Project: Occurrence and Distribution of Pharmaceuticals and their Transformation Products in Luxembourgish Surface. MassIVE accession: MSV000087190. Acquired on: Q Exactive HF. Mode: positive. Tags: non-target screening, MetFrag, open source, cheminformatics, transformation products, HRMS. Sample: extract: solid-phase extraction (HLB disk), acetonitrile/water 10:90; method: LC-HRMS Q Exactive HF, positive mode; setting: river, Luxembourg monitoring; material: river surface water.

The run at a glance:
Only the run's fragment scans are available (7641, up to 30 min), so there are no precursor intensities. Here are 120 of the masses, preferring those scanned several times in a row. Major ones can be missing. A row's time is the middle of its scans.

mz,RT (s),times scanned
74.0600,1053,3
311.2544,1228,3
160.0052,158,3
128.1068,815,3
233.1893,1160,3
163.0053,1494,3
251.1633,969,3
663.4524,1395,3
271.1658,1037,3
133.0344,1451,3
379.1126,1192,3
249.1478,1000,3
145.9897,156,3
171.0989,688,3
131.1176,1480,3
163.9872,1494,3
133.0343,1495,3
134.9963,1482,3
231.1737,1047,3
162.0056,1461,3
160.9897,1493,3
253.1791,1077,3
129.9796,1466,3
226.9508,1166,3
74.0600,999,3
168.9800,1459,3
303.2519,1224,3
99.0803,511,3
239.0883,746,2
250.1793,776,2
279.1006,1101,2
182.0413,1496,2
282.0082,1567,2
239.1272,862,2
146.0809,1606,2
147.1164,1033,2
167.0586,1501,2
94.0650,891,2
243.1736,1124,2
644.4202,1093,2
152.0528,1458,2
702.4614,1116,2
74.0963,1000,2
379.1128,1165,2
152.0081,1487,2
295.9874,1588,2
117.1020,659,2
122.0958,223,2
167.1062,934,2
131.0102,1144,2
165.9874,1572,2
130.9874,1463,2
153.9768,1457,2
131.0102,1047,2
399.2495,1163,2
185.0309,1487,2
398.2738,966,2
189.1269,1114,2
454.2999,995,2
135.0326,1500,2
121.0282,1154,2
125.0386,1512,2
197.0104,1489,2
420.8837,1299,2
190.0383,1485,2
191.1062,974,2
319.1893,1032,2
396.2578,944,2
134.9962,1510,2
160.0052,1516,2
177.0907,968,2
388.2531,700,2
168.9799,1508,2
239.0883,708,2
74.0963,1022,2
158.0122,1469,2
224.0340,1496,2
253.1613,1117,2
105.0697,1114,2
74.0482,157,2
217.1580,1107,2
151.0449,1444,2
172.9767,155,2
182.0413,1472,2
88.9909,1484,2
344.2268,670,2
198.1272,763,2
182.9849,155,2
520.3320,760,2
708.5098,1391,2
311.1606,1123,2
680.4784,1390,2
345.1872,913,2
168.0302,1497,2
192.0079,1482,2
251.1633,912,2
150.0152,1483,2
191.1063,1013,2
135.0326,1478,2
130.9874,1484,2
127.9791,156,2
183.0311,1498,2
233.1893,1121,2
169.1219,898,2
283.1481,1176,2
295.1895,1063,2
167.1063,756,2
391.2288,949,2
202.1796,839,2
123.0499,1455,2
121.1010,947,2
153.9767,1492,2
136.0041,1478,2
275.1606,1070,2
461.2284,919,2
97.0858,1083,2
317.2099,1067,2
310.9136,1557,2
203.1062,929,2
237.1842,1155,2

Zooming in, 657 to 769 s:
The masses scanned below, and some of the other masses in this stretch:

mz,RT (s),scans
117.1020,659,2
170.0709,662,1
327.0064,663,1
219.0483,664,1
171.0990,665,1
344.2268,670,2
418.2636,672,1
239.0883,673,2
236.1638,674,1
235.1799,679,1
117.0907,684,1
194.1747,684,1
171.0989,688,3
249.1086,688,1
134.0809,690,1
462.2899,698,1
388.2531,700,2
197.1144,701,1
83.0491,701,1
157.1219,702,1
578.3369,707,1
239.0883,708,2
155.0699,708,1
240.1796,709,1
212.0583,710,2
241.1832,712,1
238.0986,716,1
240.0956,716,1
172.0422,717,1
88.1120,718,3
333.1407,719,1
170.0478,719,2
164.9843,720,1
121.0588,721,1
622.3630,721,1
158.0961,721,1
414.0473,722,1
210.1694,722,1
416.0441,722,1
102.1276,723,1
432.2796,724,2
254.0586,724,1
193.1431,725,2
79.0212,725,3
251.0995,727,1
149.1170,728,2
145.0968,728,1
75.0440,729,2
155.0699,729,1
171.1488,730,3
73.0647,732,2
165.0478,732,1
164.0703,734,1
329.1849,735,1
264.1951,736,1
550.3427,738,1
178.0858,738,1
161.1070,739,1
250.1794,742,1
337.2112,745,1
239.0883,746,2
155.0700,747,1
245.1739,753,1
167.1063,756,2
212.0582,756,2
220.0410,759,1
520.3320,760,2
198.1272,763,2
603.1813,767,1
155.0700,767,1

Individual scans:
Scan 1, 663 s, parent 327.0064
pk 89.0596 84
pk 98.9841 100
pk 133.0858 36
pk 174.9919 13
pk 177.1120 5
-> The ion is C9H19Cl3O4P+.

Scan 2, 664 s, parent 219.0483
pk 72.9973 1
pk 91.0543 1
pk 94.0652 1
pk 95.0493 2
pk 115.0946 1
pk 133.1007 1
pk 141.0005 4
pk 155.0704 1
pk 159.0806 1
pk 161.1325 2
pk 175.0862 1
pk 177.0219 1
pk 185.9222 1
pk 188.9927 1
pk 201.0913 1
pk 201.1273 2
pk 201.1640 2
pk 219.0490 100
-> Likely Diphenylsulfone, O=S(=O)(c1ccccc1)c1ccccc1 (C12H10O2S, [M+H]+).

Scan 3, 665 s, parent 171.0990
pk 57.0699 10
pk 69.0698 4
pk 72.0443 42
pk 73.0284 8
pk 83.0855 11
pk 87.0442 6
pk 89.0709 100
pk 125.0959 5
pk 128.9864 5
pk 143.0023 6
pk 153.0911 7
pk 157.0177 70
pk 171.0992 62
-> Small ions: 57.0699 C4H9+. No formula scored well. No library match.

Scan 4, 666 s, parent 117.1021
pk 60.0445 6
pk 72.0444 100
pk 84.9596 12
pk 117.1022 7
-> Tentatively 1,1-diethylurea, CCN(CC)C(N)=O or a related isomer (C5H12N2O, [M+H]+). Confidence 0.51. Class: Organic carbonic acids and derivatives.
Peak assignments: 60.0445: C2H6NO+ | 72.0444: C3H6NO+ | 117.1022: C5H13N2O+ (precursor)
Chance of each structure for C5H12N2O [M+H]+: 1,1-diethylurea, CCN(CC)C(N)=O, p=0.40 | other, p=0.60

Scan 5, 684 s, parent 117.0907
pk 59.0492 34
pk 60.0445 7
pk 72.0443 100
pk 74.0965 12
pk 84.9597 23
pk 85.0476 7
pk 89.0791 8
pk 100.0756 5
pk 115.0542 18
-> Likely formula C6H12O2 ([M+H]+, ion C6H13O2+). Much of the strong signal is not assigned to this ion.

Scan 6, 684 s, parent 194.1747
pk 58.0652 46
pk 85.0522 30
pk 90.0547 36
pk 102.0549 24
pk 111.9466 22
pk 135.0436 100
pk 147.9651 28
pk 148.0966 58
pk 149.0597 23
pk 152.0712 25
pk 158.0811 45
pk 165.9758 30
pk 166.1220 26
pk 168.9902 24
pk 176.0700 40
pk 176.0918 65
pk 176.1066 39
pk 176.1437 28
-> No formula scored well. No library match.

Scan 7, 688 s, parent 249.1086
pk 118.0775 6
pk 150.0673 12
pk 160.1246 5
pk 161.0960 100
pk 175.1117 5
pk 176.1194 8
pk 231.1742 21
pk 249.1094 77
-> Likely formula C12H18O4 ([M+Na]+, ion C12H18NaO4+). Another ion of the same compound would help confirm this. Confidence 0.73.
Peak assignments: 150.0673: C9H10O2+• | 161.0960: C11H13O+ | 175.1117: C12H15O+ | 249.1094: C12H18NaO4+ (precursor)

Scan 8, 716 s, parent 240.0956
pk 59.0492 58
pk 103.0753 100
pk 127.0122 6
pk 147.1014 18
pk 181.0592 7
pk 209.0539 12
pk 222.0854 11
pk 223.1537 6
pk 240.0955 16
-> Best ion formula, uncertain: C13H17ClNO+. The selected precursor is its M+2 isotope peak.

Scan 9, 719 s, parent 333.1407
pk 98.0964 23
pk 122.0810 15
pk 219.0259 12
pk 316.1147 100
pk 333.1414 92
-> Tentatively Flecainide meta-O-dealkylated, O=C(NCC1CCCCN1)c1cc(O)ccc1OCC(F)(F)F (C15H19F3N2O3, [M+H]+). Confidence 0.68. Class: Benzene and substituted derivatives.
Peak assignments: 98.0964: C6H12N+ | 122.0810: C4H12NO3+ | 219.0259: C9H6F3O3+ | 316.1147: C15H17F3NO3+ | 333.1414: C15H20F3N2O3+ (precursor)
Chance of each structure for C15H19F3N2O3 [M+H]+: Flecainide meta-O-dealkylated, O=C(NCC1CCCCN1)c1cc(O)ccc1OCC(F)(F)F, p=0.68 | other, p=0.32

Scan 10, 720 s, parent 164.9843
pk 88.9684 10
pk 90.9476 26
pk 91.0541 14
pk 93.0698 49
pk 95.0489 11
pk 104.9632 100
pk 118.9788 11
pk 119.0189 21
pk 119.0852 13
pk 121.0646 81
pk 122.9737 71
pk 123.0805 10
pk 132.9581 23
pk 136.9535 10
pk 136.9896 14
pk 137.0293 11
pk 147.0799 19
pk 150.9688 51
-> Reads as iron adduct ion (FeC3H9O4+). Confidence 0.97.

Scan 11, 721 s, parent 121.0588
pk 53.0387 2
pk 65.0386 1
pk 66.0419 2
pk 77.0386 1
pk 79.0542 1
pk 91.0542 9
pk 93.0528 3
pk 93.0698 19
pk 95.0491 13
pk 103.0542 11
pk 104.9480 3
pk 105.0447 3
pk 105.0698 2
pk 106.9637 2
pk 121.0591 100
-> No formula scored well. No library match.

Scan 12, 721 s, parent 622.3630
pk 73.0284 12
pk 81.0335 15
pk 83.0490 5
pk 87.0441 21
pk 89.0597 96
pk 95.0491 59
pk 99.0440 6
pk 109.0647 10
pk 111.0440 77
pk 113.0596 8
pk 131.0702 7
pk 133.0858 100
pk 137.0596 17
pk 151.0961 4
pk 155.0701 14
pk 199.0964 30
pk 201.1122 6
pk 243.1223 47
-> Best ion formula, uncertain: C26H56NO15+. This spectrum alone may not be enough to confirm it. Confidence 0.51.
Peak assignments: 73.0284: C3H5O2+ | 81.0335: C5H5O+ | 83.0490: C5H7O+ | 87.0441: C4H7O2+ | 89.0597: C4H9O2+ | 95.0491: C6H7O+ | 99.0440: C5H7O2+ | 109.0647: C7H9O+ | 111.0440: C6H7O2+ | 113.0596: C6H9O2+ | 131.0702: C6H11O3+ | 133.0858: C6H13O3+ | 137.0596: C8H9O2+ | 151.0961: C6H15O4+ | 155.0701: C8H11O3+ | 199.0964: C10H15O4+ | 201.1122: C10H17O4+ | 243.1223: C12H19O5+

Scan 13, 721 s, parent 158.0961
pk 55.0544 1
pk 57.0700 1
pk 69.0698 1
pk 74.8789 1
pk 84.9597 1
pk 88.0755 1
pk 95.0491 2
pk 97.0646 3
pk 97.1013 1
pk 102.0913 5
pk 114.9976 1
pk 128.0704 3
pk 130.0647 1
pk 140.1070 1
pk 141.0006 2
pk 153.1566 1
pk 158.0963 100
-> Best ion formula, uncertain: C11H12N+. This scan alone may not settle the call.

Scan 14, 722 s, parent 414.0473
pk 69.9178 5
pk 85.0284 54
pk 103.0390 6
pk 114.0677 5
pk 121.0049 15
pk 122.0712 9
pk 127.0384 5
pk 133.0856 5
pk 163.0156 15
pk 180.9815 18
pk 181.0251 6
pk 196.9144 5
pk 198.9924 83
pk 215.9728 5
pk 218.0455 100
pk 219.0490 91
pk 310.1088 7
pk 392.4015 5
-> The ion is C12H23Cl3NO8+. Confidence 0.99. Class: Organooxygen compounds.
Peak assignments: 85.0284: C4H5O2+ | 103.0390: C4H7O3+ | 121.0049: C4H6ClO2+ | 127.0384: C6H7O3+ | 133.0856: C6H13O3+ | 163.0156: C6H8ClO3+ | 180.9815: C6H7Cl2O2+ | 181.0251: C6H10ClO4+ | 198.9924: C6H9Cl2O3+ | 219.0490: C8H11O7+

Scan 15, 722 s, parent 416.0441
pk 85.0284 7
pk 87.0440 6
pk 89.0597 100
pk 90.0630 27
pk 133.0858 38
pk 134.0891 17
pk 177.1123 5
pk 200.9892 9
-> Tentatively Sucralose, OCC1OC(OC2(CCl)OC(CCl)C(O)C2O)C(O)C(O)C1Cl or a related isomer (C12H19Cl3O8, [M+NH4]+). The selected precursor is its M+2 isotope peak. Confidence 0.67.

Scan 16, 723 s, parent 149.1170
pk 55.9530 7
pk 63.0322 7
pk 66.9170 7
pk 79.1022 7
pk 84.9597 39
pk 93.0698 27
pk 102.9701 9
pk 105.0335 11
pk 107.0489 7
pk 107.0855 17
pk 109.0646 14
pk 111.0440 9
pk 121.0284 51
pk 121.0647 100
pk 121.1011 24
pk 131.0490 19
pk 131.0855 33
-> No formula scored well. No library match.

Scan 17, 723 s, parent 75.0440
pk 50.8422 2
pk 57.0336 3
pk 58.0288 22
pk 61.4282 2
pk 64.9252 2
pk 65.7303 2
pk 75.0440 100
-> Likely formula C3H6O2 ([M+H]+, ion C3H7O2+).

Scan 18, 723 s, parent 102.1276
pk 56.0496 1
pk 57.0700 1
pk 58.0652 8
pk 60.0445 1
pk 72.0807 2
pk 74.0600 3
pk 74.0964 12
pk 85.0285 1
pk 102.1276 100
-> Likely Triethylamine, CCN(CC)CC (C6H15N, [M+H]+). Confidence 0.76. Class: Organonitrogen compounds.
Peak assignments: 57.0700: C4H9+ | 58.0652: C3H8N+ | 72.0807: C4H10N+ | 74.0964: C4H12N+ | 102.1276: C6H16N+ (precursor)
Chance of each structure for C6H15N [M+H]+: Triethylamine, CCN(CC)CC, p=0.76 | other, p=0.24

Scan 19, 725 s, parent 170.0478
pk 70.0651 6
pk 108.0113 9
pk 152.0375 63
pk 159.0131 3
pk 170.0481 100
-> Tentatively 2-(2-hydroxyethylamino)ethanesulfonic acid, O=S(=O)(O)CCNCCO (C4H11NO4S, [M+H]+). Confidence 0.58. Class: Organic sulfonic acids and derivatives.
Peak assignments: 70.0651: C4H8N+ | 108.0113: C2H6NO2S+ | 152.0375: C4H10NO3S+ | 170.0481: C4H12NO4S+ (precursor)
Chance of each structure for C4H11NO4S [M+H]+: 2-(2-hydroxyethylamino)ethanesulfonic acid, O=S(=O)(O)CCNCCO, p=0.58 | other, p=0.42

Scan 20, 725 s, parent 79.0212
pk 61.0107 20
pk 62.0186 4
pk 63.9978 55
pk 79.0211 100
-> [M+H]+ of C2H6OS: Dimethyl sulfoxide, C[S+](C)[O-]. Confidence 0.90.
Peak assignments: 61.0107: C2H5S+ | 79.0211: C2H7OS+ (precursor)
Chance of each structure for C2H6OS [M+H]+: Dimethyl sulfoxide, C[S+](C)[O-], p=0.90 | other, p=0.10

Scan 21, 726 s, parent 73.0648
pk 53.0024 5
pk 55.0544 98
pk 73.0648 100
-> Likely formula C4H8O ([M+H]+, ion C4H9O+). Confidence 0.95. Class: Organooxygen compounds.
Peak assignments: 55.0544: C4H7+ | 73.0648: C4H9O+ (precursor)
Chance of each structure for C4H8O [M+H]+: Butanone, CCC(C)=O, p=0.47 | 2-methylpropanal, CC(C)C=O, p=0.11 | other, p=0.42

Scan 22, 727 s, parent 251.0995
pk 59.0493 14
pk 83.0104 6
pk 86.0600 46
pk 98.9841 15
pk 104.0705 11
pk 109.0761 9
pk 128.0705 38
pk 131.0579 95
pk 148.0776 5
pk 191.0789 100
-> Tentatively Tetraacetylethylenediamine, CC(=O)N(CCN(C(C)=O)C(C)=O)C(C)=O (C10H16N2O4, [M+Na]+). Confidence 0.55.
Peak assignments: 59.0493: C3H7O+ | 83.0104: C2H4NaO2+ | 86.0600: C4H8NO+ | 104.0705: C4H10NO2+ | 109.0761: C6H9N2+ | 128.0705: C6H10NO2+ | 131.0579: C6H8N2Na+ | 191.0789: C8H12N2NaO2+
Chance of each structure for C10H16N2O4 [M+Na]+: Tetraacetylethylenediamine, CC(=O)N(CCN(C(C)=O)C(C)=O)C(C)=O, p=0.55 | other, p=0.45

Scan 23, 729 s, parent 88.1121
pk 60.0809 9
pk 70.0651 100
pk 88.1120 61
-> The ion is C5H14N+.

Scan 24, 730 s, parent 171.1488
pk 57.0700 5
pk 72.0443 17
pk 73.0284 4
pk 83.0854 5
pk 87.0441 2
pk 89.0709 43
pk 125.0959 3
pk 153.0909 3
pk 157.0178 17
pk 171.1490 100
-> Tentatively 3-Cyclohexyl-1,1-dimethylurea, CN(C)C(=O)NC1CCCCC1 or a related isomer (C9H18N2O, [M+H]+). Confidence 0.57.
Peak assignments: 57.0700: C4H9+ | 72.0443: C3H6NO+ | 83.0854: C6H11+ | 89.0709: C3H9N2O+ | 125.0959: C8H13O+ | 171.1490: C9H19N2O+ (precursor)
Chance of each structure for C9H18N2O [M+H]+: 3-Cyclohexyl-1,1-dimethylurea, CN(C)C(=O)NC1CCCCC1, p=0.29 | other, p=0.71

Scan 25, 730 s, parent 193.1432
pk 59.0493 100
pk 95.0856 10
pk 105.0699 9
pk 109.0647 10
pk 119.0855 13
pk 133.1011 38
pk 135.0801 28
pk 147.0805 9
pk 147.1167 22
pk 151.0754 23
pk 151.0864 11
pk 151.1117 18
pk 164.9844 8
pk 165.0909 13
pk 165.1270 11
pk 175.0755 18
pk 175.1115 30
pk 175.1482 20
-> Likely formula C9H20O4 ([M+H]+, ion C9H21O4+).

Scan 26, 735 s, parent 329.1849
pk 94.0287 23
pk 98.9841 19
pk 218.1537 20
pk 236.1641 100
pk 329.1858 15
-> Likely formula C19H24N2O3 ([M+H]+, ion C19H25N2O3+). Confidence 0.79.
Peak assignments: 94.0287: C5H4NO+ | 218.1537: C14H20NO+ | 236.1641: C14H22NO2+ | 329.1858: C19H25N2O3+ (precursor)

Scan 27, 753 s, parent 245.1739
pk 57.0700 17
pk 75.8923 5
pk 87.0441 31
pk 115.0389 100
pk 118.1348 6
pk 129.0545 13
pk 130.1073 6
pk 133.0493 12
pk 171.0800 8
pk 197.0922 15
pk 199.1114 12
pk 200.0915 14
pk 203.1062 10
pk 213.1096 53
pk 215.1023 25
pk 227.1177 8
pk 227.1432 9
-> Best ion formula, uncertain: C13H25O4+. Confidence 0.64.
Peak assignments: 57.0700: C4H9+ | 87.0441: C4H7O2+ | 115.0389: C5H7O3+ | 129.0545: C6H9O3+ | 133.0493: C5H9O4+

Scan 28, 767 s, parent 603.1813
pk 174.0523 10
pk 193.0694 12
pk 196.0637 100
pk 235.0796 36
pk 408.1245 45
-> Formula candidates: C28H31N2O13+ 0.08. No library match.

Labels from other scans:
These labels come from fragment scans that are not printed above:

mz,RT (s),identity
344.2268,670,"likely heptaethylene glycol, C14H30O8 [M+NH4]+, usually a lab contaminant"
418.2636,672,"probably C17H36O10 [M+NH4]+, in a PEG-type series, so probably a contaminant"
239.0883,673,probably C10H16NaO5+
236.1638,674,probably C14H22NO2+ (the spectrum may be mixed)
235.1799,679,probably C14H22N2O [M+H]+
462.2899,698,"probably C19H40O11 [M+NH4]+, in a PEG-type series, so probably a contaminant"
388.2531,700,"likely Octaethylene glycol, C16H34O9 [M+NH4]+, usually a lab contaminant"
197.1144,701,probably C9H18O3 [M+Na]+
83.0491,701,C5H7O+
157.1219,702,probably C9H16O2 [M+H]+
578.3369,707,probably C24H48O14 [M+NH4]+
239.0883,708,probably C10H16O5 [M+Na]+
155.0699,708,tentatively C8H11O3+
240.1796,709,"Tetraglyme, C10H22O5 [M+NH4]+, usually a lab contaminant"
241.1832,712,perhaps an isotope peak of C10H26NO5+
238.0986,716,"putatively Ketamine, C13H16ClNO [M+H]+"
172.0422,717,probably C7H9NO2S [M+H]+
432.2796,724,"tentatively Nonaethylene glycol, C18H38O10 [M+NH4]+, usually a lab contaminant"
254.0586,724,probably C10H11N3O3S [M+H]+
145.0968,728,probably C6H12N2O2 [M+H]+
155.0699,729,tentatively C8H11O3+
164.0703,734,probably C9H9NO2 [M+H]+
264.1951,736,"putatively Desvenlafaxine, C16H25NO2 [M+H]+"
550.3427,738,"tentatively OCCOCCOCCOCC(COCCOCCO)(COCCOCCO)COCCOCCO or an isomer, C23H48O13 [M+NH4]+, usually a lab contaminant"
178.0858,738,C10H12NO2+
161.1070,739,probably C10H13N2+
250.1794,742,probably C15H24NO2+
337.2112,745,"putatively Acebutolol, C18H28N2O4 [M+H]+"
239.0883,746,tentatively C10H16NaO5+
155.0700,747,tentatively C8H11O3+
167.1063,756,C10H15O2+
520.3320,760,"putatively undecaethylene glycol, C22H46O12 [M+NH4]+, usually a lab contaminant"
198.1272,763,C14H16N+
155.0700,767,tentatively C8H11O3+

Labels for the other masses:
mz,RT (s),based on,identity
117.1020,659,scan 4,"tentatively 1,1-diethylurea or an isomer, C5H12N2O [M+H]+, usually a lab contaminant"
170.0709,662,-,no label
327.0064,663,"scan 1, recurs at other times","probably C9H19Cl3O4P+ (perhaps background, or a peak's tail)"
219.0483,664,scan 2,"likely Diphenylsulfone, C12H10O2S [M+H]+, usually a lab contaminant"
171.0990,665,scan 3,no label
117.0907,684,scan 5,probably C6H12O2 [M+H]+ (the spectrum may be mixed)
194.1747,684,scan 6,no label
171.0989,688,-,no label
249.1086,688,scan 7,probably C12H18O4 [M+Na]+
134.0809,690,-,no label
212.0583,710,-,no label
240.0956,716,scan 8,perhaps an isotope peak of C13H17ClNO+
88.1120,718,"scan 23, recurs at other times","probably C5H14N+ (perhaps background, or a peak's tail)"
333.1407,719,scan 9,"tentatively Flecainide meta-O-dealkylated, C15H19F3N2O3 [M+H]+"
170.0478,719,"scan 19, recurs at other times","tentatively 2-(2-hydroxyethylamino)ethanesulfonic acid, C4H11NO4S [M+H]+ (perhaps background, or a peak's tail)"
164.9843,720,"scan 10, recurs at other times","probably an iron adduct ion (perhaps background, or a peak's tail)"
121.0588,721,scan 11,no label
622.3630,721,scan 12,tentatively C26H56NO15+
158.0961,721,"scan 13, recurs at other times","tentatively C11H12N+ (perhaps background, or a peak's tail)"
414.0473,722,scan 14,C12H23Cl3NO8+
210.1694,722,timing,probably [M+NH4]+ of the molecule that gives 193.1431 (C9H20O4)
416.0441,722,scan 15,perhaps an isotope peak of C12H23Cl3NO8+
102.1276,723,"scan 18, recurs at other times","likely Triethylamine, C6H15N [M+H]+, usually a lab contaminant (perhaps background, or a peak's tail)"
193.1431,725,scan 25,probably C9H20O4 [M+H]+
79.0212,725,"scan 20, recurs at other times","Dimethyl sulfoxide, C2H6OS [M+H]+, usually a lab contaminant (perhaps background, or a peak's tail)"
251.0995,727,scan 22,"tentatively Tetraacetylethylenediamine, C10H16N2O4 [M+Na]+"
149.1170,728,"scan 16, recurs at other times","no label (perhaps background, or a peak's tail)"
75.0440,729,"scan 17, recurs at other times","probably C3H6O2 [M+H]+ (perhaps background, or a peak's tail)"
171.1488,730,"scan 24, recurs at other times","tentatively 3-Cyclohexyl-1,1-dimethylurea or an isomer, C9H18N2O [M+H]+ (perhaps background, or a peak's tail)"
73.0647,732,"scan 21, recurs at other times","probably C4H8O [M+H]+ (perhaps background, or a peak's tail)"
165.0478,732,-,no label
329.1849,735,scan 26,probably C19H24N2O3 [M+H]+
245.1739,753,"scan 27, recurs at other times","tentatively C13H25O4+ (perhaps background, or a peak's tail)"
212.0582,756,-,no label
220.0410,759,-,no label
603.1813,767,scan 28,no label

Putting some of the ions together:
- At 725 s, 2 masses probably come from one molecule, C9H20O4: 193.1431 [M+H]+ and 210.1694 [M+NH4]+.